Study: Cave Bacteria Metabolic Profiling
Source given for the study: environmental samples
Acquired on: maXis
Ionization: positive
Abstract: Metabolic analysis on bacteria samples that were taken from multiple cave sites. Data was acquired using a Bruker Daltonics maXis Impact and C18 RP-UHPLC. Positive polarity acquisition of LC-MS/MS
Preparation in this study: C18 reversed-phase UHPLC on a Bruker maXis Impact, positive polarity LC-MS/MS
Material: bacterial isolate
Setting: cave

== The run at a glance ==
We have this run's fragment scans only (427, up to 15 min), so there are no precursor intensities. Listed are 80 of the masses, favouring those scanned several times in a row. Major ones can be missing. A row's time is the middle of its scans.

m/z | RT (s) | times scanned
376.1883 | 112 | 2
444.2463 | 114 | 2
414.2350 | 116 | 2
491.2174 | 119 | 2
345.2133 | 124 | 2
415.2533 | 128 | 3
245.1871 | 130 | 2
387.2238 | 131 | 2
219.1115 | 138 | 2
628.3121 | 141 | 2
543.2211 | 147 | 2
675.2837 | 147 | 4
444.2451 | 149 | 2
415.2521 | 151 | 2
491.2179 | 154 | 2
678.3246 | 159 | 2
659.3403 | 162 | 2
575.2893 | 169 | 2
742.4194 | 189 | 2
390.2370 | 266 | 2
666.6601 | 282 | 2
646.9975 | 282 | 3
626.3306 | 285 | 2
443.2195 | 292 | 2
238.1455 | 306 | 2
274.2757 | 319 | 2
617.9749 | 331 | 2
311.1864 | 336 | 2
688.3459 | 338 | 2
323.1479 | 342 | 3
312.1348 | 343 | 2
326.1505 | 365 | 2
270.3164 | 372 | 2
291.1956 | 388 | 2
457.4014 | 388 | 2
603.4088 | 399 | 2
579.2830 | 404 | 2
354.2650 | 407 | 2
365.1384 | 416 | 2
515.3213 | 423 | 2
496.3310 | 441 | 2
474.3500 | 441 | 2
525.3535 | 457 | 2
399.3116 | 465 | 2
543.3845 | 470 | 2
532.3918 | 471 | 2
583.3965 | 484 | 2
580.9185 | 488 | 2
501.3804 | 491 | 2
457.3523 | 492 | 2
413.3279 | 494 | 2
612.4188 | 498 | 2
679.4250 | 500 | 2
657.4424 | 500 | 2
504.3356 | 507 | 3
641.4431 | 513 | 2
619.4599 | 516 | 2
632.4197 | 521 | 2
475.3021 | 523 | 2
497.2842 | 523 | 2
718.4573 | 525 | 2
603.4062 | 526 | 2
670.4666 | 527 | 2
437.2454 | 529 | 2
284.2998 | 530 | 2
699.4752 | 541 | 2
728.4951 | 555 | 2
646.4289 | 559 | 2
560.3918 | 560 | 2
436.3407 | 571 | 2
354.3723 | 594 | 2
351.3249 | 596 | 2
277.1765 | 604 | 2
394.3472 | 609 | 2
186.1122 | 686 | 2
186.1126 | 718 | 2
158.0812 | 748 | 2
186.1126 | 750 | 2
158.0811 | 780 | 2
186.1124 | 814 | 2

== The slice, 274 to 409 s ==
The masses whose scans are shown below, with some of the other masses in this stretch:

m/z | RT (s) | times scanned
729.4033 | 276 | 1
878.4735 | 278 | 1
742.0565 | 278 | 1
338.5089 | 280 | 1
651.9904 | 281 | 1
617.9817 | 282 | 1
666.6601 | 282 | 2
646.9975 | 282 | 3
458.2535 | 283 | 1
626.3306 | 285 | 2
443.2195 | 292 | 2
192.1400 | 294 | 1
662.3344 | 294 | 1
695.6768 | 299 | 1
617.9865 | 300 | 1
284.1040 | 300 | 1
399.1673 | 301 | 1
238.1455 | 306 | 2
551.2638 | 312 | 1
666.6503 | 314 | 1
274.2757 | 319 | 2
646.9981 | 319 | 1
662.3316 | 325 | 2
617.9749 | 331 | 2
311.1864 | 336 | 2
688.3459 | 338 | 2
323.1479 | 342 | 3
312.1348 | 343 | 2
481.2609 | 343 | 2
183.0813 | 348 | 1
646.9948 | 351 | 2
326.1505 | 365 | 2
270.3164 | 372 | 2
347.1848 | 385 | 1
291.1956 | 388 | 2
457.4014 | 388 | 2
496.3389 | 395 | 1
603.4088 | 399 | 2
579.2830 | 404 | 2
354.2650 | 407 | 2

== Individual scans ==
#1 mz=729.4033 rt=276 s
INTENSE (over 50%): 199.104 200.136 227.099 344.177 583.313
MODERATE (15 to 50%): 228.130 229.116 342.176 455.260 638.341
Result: Precursor loses C3H9NO2 to 638.341. Formula: undetermined. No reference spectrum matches.

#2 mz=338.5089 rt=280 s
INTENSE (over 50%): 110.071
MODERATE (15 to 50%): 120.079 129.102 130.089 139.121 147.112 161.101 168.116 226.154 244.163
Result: Formula: undetermined. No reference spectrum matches.

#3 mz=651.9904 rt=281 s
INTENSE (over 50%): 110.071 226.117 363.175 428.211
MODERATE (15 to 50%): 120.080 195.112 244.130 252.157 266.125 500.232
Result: Formula: undetermined. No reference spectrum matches.

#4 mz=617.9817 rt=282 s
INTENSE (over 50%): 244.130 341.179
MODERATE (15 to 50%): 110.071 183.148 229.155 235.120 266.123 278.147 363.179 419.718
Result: Formula: undetermined. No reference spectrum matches.

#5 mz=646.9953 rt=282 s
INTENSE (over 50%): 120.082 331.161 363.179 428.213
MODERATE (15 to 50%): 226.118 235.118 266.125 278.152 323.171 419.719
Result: Formula: undetermined. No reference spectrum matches.

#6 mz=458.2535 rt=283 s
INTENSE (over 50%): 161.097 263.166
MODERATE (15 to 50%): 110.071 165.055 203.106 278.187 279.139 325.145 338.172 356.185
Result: Best ion formula, uncertain: C26H36NO6+. Estimated probability 0.59.
Peak formulas, by exact mass: 356.185 = C21H26NO4+ | 325.145 = C20H21O4+ | 279.139 = C19H19O2+ | 263.166 = C16H23O3+ | 203.106 = C13H15O2+ | 165.055 = C9H9O3+ | 161.097 = C11H13O+

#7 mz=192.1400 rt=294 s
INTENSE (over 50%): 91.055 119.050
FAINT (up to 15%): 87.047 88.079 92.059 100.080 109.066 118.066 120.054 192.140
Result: Composition C12H18NO+; not identified further. Estimated probability 1.00. Likely class: Benzene and substituted derivatives.
Peak formulas, by exact mass: 192.140 = C12H18NO+ (precursor) | 119.050 = C8H7O+ | 118.066 = C8H8N+ | 109.066 = C7H9O+ | 91.055 = C7H7+

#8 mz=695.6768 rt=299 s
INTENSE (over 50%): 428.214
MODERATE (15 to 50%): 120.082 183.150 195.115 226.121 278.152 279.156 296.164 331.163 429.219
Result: Formula: undetermined. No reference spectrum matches.

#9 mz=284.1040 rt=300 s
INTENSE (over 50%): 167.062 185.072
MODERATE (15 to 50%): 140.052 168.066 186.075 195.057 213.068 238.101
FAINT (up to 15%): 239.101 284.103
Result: C15H14N3O3+; most likely C15H13N3O3 as [M+H]+. No structure assigned. Estimated probability 0.97. Likely class: Indoles and derivatives.
Possible structures for C15H13N3O3 [M+H]+ (probability): 51% 2-(9H-pyrido[3,4-b]indole-3-carbonylamino)propanoic acid, CC(NC(=O)c1cc2c(cn1)[nH]c1ccccc12)C(=O)O | 8% CC(NC(=O)c1nccc2c1[nH]c1ccccc12)C(=O)O (in silico) | 41% none of these
Peak formulas, by exact mass: 284.103 = C15H14N3O3+ (precursor) | 213.068 = C12H9N2O2+ | 195.057 = C12H7N2O+ | 185.072 = C11H9N2O+ | 167.062 = C11H7N2+

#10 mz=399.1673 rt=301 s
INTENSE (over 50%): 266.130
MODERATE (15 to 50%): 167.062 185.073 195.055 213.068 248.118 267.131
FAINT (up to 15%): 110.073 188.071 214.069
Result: C20H23N4O5+; most likely C20H22N4O5 as [M+H]+. No structure assigned. Estimated probability 0.92.
Possible structures for C20H22N4O5 [M+H]+ (probability): 20% CC(C)C(NC(=O)c1cc2c(cn1)[nH]c1ccccc12)C(=O)NC(CO)C(=O)O (in silico) | 80% none of these
Peak formulas, by exact mass: 266.130 = C16H16N3O+ | 248.118 = C16H14N3+ | 195.055 = C12H7N2O+ | 188.071 = C11H10NO2+ | 185.073 = C11H9N2O+ | 167.062 = C11H7N2+

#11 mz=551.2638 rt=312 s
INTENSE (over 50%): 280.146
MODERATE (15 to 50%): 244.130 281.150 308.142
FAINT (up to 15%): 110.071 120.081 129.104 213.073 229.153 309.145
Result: C28H35N6O6+; most likely C28H34N6O6 as [M+H]+. No structure assigned. Estimated probability 0.87. Likely class: Carboxylic acids and derivatives. A better scan would help confirm this.
Peak formulas, by exact mass: 280.146 = C17H18N3O+ | 244.130 = C10H18N3O4+ | 229.153 = C11H21N2O3+ | 129.104 = C6H13N2O+ | 120.081 = C8H10N+ | 110.071 = C5H8N3+

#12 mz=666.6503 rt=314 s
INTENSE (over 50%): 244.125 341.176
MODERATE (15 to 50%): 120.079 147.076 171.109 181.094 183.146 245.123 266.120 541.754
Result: Formula: undetermined. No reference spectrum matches.

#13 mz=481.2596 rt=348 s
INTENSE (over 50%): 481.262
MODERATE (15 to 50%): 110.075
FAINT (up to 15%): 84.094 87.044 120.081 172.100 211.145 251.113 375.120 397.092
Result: Small ions: 87.044 C4H7O2+. Formula: undetermined. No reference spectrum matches.

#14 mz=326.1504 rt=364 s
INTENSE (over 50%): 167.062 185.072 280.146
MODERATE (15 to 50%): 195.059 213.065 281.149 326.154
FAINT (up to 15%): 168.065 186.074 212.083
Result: C18H20N3O3+; most likely C18H19N3O3 as [M+H]+. No structure assigned. Estimated probability 0.95.
Possible structures for C18H19N3O3 [M+H]+ (probability): 51% CC(C)CC(NC(=O)c1cc2c(cn1)[nH]c1ccccc12)C(=O)O | 7% CCC(C)C(NC(=O)c1cc2c(cn1)[nH]c1ccccc12)C(=O)O | 42% none of these
Peak formulas, by exact mass: 326.154 = C18H20N3O3+ (precursor) | 280.146 = C17H18N3O+ | 213.065 = C12H9N2O2+ | 212.083 = C12H10N3O+ | 185.072 = C11H9N2O+ | 167.062 = C11H7N2+

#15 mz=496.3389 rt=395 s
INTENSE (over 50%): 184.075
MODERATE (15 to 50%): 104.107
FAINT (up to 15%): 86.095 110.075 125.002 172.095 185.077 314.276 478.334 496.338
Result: Level 3: LPC 16:0 | C24H50NO7P | [M+H]+.
Peak formulas, by exact mass: 496.338 = C24H51NO7P+ (precursor) | 478.334 = C24H49NO6P+ | 104.107 = C5H14NO+ | 86.095 = C5H12N+

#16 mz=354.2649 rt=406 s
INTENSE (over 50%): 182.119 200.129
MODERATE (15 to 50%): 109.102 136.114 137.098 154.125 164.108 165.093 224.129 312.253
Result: Composition C20H36NO4+; not identified further. Estimated probability 1.00.
Peak formulas, by exact mass: 312.253 = C18H34NO3+ | 224.129 = C12H18NO3+ | 200.129 = C10H18NO3+ | 182.119 = C10H16NO2+ | 164.108 = C10H14NO+ | 109.102 = C8H13+

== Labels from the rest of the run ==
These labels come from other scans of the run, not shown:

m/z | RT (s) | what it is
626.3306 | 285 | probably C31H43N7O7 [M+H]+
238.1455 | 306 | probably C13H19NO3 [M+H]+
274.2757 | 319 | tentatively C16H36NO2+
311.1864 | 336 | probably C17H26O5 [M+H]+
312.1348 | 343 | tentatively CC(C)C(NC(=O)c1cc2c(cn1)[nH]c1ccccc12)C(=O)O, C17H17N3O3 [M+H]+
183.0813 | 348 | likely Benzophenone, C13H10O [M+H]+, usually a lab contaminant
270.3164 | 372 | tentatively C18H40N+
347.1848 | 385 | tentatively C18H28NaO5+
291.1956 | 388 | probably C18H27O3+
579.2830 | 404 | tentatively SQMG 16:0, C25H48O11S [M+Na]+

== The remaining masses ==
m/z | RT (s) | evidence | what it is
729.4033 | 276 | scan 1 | no label
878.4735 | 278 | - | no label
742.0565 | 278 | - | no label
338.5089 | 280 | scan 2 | no label
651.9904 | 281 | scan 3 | no label
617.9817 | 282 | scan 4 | no label
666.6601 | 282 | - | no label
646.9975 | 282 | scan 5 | no label
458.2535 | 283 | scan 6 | tentatively C26H36NO6+
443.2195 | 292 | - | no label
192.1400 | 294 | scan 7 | C12H18NO+
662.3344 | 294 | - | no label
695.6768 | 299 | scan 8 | no label
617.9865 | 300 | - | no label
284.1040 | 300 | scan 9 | probably C15H13N3O3 [M+H]+
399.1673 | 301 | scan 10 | probably C20H22N4O5 [M+H]+
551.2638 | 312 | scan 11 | probably C28H34N6O6 [M+H]+
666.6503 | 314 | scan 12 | no label
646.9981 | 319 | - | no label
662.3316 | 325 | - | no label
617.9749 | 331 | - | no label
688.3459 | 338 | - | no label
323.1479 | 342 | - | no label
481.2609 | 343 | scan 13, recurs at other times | no label (perhaps background, or a peak's tail)
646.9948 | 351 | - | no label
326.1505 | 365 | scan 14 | probably C18H19N3O3 [M+H]+
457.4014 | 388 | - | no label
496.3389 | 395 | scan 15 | LPC 16:0, C24H50NO7P [M+H]+
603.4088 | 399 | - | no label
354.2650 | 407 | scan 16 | C20H36NO4+